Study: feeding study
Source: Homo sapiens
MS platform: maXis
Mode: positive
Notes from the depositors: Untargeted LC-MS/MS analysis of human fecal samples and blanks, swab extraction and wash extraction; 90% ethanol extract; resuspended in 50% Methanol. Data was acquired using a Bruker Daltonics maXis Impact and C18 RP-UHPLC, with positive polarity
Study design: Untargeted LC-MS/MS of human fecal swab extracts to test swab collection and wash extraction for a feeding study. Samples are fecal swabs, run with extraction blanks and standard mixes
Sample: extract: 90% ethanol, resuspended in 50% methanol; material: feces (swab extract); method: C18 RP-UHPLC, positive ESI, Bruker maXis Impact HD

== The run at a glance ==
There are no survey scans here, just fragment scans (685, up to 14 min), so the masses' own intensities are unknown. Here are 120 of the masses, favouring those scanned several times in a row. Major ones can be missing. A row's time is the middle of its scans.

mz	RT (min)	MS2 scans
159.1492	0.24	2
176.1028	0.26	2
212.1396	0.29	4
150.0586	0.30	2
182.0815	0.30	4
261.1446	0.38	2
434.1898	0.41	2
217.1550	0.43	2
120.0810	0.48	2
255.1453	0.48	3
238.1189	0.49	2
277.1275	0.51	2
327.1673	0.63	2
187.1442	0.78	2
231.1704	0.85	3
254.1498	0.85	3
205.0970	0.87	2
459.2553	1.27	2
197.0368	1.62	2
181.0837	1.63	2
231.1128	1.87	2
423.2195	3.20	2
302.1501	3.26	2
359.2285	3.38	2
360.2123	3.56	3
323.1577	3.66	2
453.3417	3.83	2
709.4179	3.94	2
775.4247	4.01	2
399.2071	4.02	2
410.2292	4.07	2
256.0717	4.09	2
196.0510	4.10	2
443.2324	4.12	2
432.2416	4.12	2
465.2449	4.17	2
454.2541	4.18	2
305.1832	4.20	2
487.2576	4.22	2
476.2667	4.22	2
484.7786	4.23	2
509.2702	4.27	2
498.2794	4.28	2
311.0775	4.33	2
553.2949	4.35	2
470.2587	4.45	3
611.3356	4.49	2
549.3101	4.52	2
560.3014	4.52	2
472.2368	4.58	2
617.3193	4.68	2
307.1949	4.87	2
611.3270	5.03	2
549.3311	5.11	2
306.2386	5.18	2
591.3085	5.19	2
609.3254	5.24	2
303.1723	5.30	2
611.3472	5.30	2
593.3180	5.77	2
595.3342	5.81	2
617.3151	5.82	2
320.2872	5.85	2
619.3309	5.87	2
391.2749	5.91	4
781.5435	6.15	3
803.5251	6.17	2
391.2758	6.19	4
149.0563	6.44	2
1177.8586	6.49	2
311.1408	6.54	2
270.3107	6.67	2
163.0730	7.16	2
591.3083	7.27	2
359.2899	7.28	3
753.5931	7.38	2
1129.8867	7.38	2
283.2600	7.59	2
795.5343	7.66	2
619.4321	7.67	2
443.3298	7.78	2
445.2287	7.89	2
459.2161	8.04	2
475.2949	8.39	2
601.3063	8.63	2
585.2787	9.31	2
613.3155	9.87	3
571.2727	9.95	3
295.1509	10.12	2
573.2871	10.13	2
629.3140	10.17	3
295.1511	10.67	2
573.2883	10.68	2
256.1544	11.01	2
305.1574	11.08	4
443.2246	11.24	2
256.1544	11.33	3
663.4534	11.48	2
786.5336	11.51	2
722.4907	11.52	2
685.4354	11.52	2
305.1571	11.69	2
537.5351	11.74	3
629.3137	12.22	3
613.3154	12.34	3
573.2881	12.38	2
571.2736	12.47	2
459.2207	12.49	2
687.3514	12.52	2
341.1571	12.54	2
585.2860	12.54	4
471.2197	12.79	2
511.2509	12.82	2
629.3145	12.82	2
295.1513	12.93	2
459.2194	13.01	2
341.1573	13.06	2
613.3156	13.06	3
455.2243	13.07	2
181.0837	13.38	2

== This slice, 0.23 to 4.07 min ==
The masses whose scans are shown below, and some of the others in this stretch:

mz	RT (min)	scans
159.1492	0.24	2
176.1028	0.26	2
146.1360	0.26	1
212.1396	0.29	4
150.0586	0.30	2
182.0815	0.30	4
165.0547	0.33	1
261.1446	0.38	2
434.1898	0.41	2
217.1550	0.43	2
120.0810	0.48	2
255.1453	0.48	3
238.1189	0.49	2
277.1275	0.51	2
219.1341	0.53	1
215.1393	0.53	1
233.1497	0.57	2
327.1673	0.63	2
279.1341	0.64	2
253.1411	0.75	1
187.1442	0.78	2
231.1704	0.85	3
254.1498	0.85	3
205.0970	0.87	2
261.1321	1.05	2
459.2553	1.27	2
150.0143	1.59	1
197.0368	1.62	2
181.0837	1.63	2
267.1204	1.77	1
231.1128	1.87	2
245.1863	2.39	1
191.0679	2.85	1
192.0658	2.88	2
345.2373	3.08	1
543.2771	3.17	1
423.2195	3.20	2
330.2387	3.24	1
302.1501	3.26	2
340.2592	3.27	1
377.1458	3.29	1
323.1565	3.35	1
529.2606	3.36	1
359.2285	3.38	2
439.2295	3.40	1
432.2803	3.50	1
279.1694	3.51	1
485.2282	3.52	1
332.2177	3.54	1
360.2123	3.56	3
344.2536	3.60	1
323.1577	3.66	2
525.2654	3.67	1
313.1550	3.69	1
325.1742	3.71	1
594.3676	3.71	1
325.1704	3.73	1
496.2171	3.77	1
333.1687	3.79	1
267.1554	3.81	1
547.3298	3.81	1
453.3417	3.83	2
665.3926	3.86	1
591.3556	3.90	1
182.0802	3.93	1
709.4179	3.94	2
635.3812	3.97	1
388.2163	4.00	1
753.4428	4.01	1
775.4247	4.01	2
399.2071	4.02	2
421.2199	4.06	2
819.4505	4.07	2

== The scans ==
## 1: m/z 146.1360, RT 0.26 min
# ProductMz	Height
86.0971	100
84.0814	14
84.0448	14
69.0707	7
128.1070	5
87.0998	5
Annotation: No formula scored well. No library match.

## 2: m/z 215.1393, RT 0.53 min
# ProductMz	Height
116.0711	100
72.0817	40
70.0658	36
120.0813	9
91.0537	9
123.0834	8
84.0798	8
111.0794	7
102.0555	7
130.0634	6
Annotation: Likely Valylproline, CC(C)C(N)C(=O)N1CCCC1C(=O)O or a close isomer (C10H18N2O3, [M+H]+).
Peak formulas, by exact mass: 130.0634 C9H8N+ | 120.0813 C8H10N+ | 116.0711 C5H10NO2+ | 111.0794 C7H11O+ | 102.0555 C4H8NO2+ | 91.0537 C7H7+ | 84.0798 C5H10N+ | 72.0817 C4H10N+ | 70.0658 C4H8N+

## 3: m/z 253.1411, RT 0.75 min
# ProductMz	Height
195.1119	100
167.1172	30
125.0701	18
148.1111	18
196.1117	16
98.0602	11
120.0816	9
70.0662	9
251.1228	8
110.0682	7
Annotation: Best ion formula, uncertain: C14H21O4+. The call may need more than this one scan. Much of the strong signal is not assigned to this ion.

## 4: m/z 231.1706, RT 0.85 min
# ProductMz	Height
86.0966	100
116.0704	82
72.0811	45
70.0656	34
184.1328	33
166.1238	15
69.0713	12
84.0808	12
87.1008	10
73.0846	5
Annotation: Tentatively H-Ile-Val-OH, CCC(C)C(N)C(=O)NC(C(=O)O)C(C)C or a related isomer (C11H22N2O3, [M+H]+).
Peak formulas, by exact mass: 184.1328 C10H18NO2+ | 166.1238 C10H16NO+ | 116.0704 C5H10NO2+ | 86.0966 C5H12N+ | 84.0808 C5H10N+ | 72.0811 C4H10N+ | 70.0656 C4H8N+ | 69.0713 C5H9+
Chance of each structure for C11H22N2O3 [M+H]+: H-Ile-Val-OH, CCC(C)C(N)C(=O)NC(C(=O)O)C(C)C, p=0.11 | Leucylvaline, CC(C)CC(N)C(=O)NC(C(=O)O)C(C)C, p=0.09 | other, p=0.80

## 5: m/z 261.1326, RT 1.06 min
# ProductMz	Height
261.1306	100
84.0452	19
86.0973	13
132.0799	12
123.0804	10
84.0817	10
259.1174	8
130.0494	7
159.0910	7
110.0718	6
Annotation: By mass alone: 86.0973 C5H12N+, 84.0817 C5H10N+, 84.0452 C4H6NO+. Possible markers: 86.0973 (leucine or isoleucine immonium), 84.0817 (lysine or pipecolate immonium), 84.0452 (glutamate or glutamine fragment). No formula scored well. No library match.

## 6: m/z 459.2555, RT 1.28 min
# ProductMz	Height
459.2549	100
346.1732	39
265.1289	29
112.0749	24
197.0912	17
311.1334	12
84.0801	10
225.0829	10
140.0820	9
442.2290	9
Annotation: Mass differences fit NH3 to 442.2290. By mass alone: 84.0801 C5H10N+. Possible markers: 84.0801 (lysine or pipecolate immonium). No formula scored well. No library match.

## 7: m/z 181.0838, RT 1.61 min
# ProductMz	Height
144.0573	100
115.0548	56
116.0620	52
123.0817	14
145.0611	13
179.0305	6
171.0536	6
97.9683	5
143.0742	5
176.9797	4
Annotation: No formula scored well. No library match.

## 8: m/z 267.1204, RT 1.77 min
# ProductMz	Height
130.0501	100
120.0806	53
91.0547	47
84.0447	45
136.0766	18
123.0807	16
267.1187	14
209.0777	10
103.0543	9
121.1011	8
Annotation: By mass alone: 91.0547 C7H7+, 84.0447 C4H6NO+. Possible markers: 91.0547 (benzyl or tropylium), 84.0447 (glutamate or glutamine fragment). No formula scored well. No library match.

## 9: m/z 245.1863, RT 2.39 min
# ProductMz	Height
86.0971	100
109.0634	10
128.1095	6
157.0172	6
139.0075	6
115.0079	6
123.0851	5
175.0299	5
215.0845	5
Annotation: Ion C12H25N2O3+, likely [M+H]+ of C12H24N2O3; structure open. This scan alone may not settle the call.
Peak formulas, by exact mass: 109.0634 C7H9O+ | 86.0971 C5H12N+
Chance of each structure for C12H24N2O3 [M+H]+: Leucylleucine, CC(C)CC(N)C(=O)NC(CC(C)C)C(=O)O, p=0.11 | H-Leu-Ile-OH, CCC(C)C(NC(=O)C(N)CC(C)C)C(=O)O, p=0.06 | other, p=0.83

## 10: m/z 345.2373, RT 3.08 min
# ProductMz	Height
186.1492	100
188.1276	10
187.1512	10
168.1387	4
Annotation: Ion C17H33N2O5+, likely [M+H]+ of C17H32N2O5; structure open.
Peak formulas, by exact mass: 188.1276 C9H18NO3+ | 186.1492 C10H20NO2+ | 168.1387 C10H18NO+

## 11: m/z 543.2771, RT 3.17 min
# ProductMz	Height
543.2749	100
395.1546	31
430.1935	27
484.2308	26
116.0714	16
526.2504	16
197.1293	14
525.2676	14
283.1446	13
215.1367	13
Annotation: Mass differences fit NH3 to 526.2504, H2O to 525.2676. By mass alone: 116.0714 C5H10NO2+. Tentative formulas, best first: C28H39N4O7+ 0.21; C26H40N4NaO7+ 0.08. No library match.

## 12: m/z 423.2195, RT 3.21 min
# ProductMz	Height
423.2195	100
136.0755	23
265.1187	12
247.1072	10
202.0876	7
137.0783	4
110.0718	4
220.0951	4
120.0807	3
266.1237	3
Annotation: No formula scored well. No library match.

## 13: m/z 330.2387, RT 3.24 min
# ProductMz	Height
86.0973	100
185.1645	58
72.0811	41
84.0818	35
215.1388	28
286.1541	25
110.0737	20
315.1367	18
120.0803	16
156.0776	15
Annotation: Best ion formula, uncertain: C16H32N3O4+.
Peak formulas, by exact mass: 215.1388 C10H19N2O3+ | 185.1645 C10H21N2O+ | 156.0776 C6H10N3O2+ | 120.0803 C8H10N+ | 86.0973 C5H12N+ | 84.0818 C5H10N+ | 72.0811 C4H10N+
Chance of each structure for C16H31N3O4 [M+H]+: Leu-Val-Val, CC(C)CC(N)C(=O)NC(C(=O)NC(C(=O)O)C(C)C)C(C)C, p=0.21 | Val-Ile-Val, CCC(C)C(NC(=O)C(N)C(C)C)C(=O)NC(C(=O)O)C(C)C, p=0.09 | Ile-Val-Val, CCC(C)C(N)C(=O)NC(C(=O)NC(C(=O)O)C(C)C)C(C)C, p=0.08 | other, p=0.62

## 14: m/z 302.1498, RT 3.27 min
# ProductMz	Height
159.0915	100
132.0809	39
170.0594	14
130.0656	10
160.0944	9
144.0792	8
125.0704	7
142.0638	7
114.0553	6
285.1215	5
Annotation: Likely trp-pro, NC(Cc1c[nH]c2ccccc12)C(=O)N1CCCC1C(=O)O or a close isomer (C16H19N3O3, [M+H]+).
Peak formulas, by exact mass: 285.1215 C16H17N2O3+ | 170.0594 C11H8NO+ | 159.0915 C10H11N2+ | 144.0792 C10H10N+ | 142.0638 C10H8N+ | 132.0809 C9H10N+ | 130.0656 C9H8N+ | 125.0704 C6H9N2O+ | 114.0553 C5H8NO2+

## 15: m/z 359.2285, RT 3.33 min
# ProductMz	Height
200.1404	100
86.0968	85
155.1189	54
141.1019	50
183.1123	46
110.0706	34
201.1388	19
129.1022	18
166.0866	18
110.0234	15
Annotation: Ion C16H31N4O5+, likely [M+H]+ of C16H30N4O5; structure open. Class: Polypeptides.
Peak formulas, by exact mass: 201.1388 C13H17N2+ | 200.1404 C9H18N3O2+ | 183.1123 C9H15N2O2+ | 166.0866 C9H12NO2+ | 155.1189 C8H15N2O+ | 141.1019 C7H13N2O+ | 129.1022 C6H13N2O+ | 110.0706 C5H8N3+ | 110.0234 C5H4NO2+ | 86.0968 C5H12N+

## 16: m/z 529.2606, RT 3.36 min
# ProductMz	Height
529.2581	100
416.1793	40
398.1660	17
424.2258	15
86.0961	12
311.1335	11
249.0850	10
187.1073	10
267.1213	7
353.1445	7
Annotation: By mass alone: 86.0961 C5H12N+. Possible markers: 86.0961 (leucine or isoleucine immonium). No formula scored well. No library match.

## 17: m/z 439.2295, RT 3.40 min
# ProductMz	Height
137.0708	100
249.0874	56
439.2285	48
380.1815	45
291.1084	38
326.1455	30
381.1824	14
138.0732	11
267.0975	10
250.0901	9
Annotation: No formula scored well. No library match.

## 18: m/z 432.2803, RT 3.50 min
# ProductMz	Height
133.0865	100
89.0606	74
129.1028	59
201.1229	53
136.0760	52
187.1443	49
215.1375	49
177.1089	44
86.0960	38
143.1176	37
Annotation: Composition C18H42NO10+; not identified further. This ion alone may not settle the call.

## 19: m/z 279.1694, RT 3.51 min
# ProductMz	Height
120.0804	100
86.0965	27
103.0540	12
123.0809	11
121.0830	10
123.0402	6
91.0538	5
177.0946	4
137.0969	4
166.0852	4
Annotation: Tentatively 2-[[(2S)-2-amino-3-phenylpropanoyl]amino]hexanoic acid, CCCCC(NC(=O)C(N)Cc1ccccc1)C(=O)O or a related isomer (C15H22N2O3, [M+H]+). Class: Carboxylic acids and derivatives.
Peak formulas, by exact mass: 166.0852 C9H12NO2+ | 137.0969 C9H13O+ | 120.0804 C8H10N+ | 103.0540 C8H7+ | 91.0538 C7H7+ | 86.0965 C5H12N+

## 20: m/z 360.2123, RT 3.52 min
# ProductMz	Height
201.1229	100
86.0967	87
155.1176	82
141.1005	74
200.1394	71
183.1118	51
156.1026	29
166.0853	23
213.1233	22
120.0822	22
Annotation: Ion C16H30N3O6+, likely [M+H]+ of C16H29N3O6; structure open.
Peak formulas, by exact mass: 213.1233 C10H17N2O3+ | 201.1229 C9H17N2O3+ | 200.1394 C9H18N3O2+ | 183.1118 C9H15N2O2+ | 166.0853 C9H12NO2+ | 156.1026 C8H14NO2+ | 155.1176 C8H15N2O+ | 120.0822 C8H10N+ | 86.0967 C5H12N+
Chance of each structure for C16H29N3O6 [M+H]+: Asp-Leu-Leu, CC(C)CC(NC(=O)C(CC(C)C)NC(=O)C(N)CC(=O)O)C(=O)O, p=0.06 | Asp-Ile-Leu, CCC(C)C(NC(=O)C(N)CC(=O)O)C(=O)NC(CC(C)C)C(=O)O, p=0.04 | Asp-Ile-Ile, CCC(C)C(NC(=O)C(NC(=O)C(N)CC(=O)O)C(C)CC)C(=O)O, p=0.04 | Asp-Leu-Ile, CCC(C)C(NC(=O)C(CC(C)C)NC(=O)C(N)CC(=O)O)C(=O)O, p=0.03 | other, p=0.83

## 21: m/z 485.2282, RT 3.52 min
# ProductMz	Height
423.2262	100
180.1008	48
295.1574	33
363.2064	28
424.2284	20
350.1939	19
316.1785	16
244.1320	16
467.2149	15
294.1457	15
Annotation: Mass differences fit H2O to 467.2149. No formula scored well. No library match.

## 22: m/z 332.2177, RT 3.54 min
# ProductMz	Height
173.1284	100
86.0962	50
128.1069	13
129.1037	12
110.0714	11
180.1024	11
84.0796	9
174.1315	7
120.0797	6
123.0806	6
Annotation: Ion C15H30N3O5+, likely [M+H]+ of C15H29N3O5; structure open.
Peak formulas, by exact mass: 180.1024 C10H14NO2+ | 173.1284 C8H17N2O2+ | 129.1037 C6H13N2O+ | 128.1069 C7H14NO+ | 120.0797 C8H10N+ | 110.0714 C5H8N3+ | 86.0962 C5H12N+ | 84.0796 C5H10N+
Chance of each structure for C15H29N3O5 [M+H]+: Ser-Leu-Leu, CC(C)CC(NC(=O)C(CC(C)C)NC(=O)C(N)CO)C(=O)O, p=0.08 | Ser-Leu-Ile, CCC(C)C(NC(=O)C(CC(C)C)NC(=O)C(N)CO)C(=O)O, p=0.05 | Ser-Ile-Ile, CCC(C)C(NC(=O)C(NC(=O)C(N)CO)C(C)CC)C(=O)O, p=0.05 | Ser-Ile-Leu, CCC(C)C(NC(=O)C(N)CO)C(=O)NC(CC(C)C)C(=O)O, p=0.04 | other, p=0.78

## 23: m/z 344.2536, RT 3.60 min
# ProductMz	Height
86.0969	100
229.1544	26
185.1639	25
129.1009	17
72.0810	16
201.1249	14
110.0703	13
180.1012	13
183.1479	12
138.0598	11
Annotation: Ion C17H34N3O4+, likely [M+H]+ of C17H33N3O4; structure open. This scan alone may not settle the call.
Peak formulas, by exact mass: 229.1544 C11H21N2O3+ | 201.1249 C9H17N2O3+ | 185.1639 C10H21N2O+ | 183.1479 C10H19N2O+ | 180.1012 C10H14NO2+ | 129.1009 C6H13N2O+ | 110.0703 C5H8N3+ | 86.0969 C5H12N+ | 72.0810 C4H10N+

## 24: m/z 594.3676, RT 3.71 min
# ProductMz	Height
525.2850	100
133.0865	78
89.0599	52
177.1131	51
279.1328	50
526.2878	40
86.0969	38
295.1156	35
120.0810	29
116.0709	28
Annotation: By mass alone: 120.0810 C8H10N+, 116.0709 C5H10NO2+, 89.0599 C4H9O2+, 86.0969 C5H12N+. Possible markers: 120.0810 (phenylalanine immonium), 89.0599 (polyethylene glycol unit), 86.0969 (leucine or isoleucine immonium). No formula scored well. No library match.

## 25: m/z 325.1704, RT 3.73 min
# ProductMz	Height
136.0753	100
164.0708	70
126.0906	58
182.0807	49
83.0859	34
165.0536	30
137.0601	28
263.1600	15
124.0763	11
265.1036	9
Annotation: By mass alone: 83.0859 C6H11+. No formula scored well. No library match.

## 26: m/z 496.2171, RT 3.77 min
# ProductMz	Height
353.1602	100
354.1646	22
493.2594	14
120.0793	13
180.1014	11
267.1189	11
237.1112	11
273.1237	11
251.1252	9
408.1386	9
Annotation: No formula scored well. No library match.

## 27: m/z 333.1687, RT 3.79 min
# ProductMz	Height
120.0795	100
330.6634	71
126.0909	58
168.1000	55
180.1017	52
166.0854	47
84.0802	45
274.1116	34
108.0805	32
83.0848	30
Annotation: By mass alone: 84.0802 C5H10N+, 83.0848 C6H11+. Possible markers: 84.0802 (lysine or pipecolate immonium). No formula scored well. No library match.

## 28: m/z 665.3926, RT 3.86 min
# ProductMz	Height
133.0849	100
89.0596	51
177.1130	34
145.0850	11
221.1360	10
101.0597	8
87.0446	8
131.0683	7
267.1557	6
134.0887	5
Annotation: Best ion formula, uncertain: C29H61O16+.
Peak formulas, by exact mass: 221.1360 C10H21O5+ | 177.1130 C8H17O4+ | 145.0850 C7H13O3+ | 133.0849 C6H13O3+ | 101.0597 C5H9O2+ | 89.0596 C4H9O2+ | 87.0446 C4H7O2+
Chance of each structure for C29H60O16 [M+H]+: OCCOCCOCCOCCOCCOCCOCCOCC(O)COCCOCCOCCOCCOCCOCCO (in silico), p=0.05 | OCCOCCOCCOCCOCCOCCOCCOCCOCCOCCOCCOCCOCCOCC(O)CO (in silico), p=0.03 | OCCOCCOCCOCCOCCOCCOCCOCOCCOCCOCCOCCOCCOCCOCCO (in silico), p=0.03 | other, p=0.89

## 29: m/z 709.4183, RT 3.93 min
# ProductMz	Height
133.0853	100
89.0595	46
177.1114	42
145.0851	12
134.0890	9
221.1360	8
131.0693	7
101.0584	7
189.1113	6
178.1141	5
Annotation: Best ion formula, uncertain: C31H65O17+.
Peak formulas, by exact mass: 221.1360 C10H21O5+ | 189.1113 C9H17O4+ | 177.1114 C8H17O4+ | 145.0851 C7H13O3+ | 133.0853 C6H13O3+ | 131.0693 C6H11O3+ | 101.0584 C5H9O2+ | 89.0595 C4H9O2+

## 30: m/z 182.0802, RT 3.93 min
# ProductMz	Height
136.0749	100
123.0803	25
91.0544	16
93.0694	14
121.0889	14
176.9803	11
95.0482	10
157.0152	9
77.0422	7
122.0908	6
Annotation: Ion C9H12NO3+, likely [M+H]+ of C9H11NO3; structure open.
Peak formulas, by exact mass: 136.0749 C8H10NO+ | 95.0482 C6H7O+ | 93.0694 C7H9+ | 91.0544 C7H7+
Chance of each structure for C9H11NO3 [M+H]+: 3-Hydroxyphenylalanine, NC(Cc1cccc(O)c1)C(=O)O, p=0.15 | other, p=0.85

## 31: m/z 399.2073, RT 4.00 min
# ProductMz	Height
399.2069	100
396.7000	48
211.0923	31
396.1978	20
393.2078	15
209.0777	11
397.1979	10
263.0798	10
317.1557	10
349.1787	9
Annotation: No formula scored well. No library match.

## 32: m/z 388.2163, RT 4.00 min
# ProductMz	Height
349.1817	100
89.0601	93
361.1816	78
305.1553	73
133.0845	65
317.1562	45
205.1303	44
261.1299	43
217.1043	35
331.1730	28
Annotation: Best ion formula, uncertain: C22H30NO5+. The call may need more than this one scan.
Peak formulas, by exact mass: 317.1562 C22H21O2+ | 305.1553 C21H21O2+ | 261.1299 C19H17O+

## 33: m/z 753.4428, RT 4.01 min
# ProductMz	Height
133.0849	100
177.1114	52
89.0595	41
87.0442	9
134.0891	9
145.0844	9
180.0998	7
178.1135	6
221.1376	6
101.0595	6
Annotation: Best ion formula, uncertain: C33H69O18+.
Peak formulas, by exact mass: 221.1376 C10H21O5+ | 177.1114 C8H17O4+ | 145.0844 C7H13O3+ | 133.0849 C6H13O3+ | 101.0595 C5H9O2+ | 89.0595 C4H9O2+ | 87.0442 C4H7O2+

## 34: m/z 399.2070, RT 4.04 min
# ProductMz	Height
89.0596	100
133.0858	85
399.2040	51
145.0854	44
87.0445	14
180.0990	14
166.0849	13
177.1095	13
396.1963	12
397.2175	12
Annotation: By mass alone: 89.0596 C4H9O2+, 87.0445 C4H7O2+. Possible markers: 89.0596 (polyethylene glycol unit). No formula scored well. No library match.

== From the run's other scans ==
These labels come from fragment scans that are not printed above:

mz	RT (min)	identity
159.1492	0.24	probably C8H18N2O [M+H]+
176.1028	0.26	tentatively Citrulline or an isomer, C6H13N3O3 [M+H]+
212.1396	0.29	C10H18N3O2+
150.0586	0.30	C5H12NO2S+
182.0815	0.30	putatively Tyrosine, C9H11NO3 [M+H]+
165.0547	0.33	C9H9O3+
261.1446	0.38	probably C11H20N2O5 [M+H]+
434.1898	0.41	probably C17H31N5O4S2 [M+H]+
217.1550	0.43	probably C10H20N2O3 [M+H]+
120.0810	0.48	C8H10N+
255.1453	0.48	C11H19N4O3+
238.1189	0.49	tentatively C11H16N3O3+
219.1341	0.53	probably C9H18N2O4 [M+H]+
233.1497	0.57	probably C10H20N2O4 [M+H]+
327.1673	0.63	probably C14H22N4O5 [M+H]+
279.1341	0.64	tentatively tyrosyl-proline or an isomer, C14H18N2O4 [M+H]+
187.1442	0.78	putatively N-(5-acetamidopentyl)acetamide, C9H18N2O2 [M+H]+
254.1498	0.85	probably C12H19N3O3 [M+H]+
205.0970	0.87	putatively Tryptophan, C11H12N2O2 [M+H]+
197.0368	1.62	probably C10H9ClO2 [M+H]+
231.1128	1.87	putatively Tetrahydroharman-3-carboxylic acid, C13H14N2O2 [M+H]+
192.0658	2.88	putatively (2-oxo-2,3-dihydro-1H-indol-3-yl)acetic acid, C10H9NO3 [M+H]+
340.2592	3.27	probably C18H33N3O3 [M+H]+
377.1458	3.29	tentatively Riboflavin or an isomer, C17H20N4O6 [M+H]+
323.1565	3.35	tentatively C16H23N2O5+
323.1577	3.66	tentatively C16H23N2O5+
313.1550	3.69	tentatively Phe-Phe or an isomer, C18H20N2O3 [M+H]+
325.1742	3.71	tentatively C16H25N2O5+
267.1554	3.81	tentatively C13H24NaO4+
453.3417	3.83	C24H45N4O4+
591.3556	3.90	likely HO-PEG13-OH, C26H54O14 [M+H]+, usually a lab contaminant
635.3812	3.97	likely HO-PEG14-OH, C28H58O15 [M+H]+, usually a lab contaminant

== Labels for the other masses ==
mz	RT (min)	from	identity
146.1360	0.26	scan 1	unknown
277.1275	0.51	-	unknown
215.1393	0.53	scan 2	likely Valylproline or an isomer, C10H18N2O3 [M+H]+
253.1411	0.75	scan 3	tentatively C14H21O4+ (the spectrum may be mixed)
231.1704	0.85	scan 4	tentatively H-Ile-Val-OH or an isomer, C11H22N2O3 [M+H]+
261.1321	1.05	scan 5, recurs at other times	unknown (perhaps background, or a peak's tail)
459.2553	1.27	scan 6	unknown
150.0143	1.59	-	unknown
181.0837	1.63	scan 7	unknown
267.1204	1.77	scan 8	unknown
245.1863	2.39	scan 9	probably C12H24N2O3 [M+H]+
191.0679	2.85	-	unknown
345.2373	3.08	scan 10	probably C17H32N2O5 [M+H]+
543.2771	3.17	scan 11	unknown
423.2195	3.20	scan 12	unknown
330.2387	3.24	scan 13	tentatively C16H32N3O4+
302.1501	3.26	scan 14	likely trp-pro or an isomer, C16H19N3O3 [M+H]+
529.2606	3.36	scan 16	unknown
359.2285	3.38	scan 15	probably C16H30N4O5 [M+H]+
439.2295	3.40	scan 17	unknown
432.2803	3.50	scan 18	probably C18H42NO10+
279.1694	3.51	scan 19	tentatively 2-[[(2S)-2-amino-3-phenylpropanoyl]amino]hexanoic acid or an isomer, C15H22N2O3 [M+H]+
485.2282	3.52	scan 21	unknown
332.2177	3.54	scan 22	probably C15H29N3O5 [M+H]+
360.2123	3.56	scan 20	probably C16H29N3O6 [M+H]+
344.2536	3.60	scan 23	probably C17H33N3O4 [M+H]+
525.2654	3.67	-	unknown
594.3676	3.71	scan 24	unknown
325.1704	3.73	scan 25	unknown
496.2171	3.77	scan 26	unknown
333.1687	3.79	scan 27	unknown
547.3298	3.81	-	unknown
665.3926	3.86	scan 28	tentatively C29H61O16+
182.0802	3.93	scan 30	probably C9H11NO3 [M+H]+
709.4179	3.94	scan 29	tentatively C31H65O17+
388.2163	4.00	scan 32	tentatively C22H30NO5+, in a PEG-type series, so probably a contaminant
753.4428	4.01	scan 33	tentatively C33H69O18+
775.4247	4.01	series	probably an ethoxylated polymer, one of a series 44.026 Da apart in neutral mass
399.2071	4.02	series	probably an ethoxylated polymer, one of a series 44.026 Da apart in neutral mass
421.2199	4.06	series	probably an ethoxylated polymer, one of a series 44.026 Da apart in neutral mass
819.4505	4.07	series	probably an ethoxylated polymer, one of a series 44.026 Da apart in neutral mass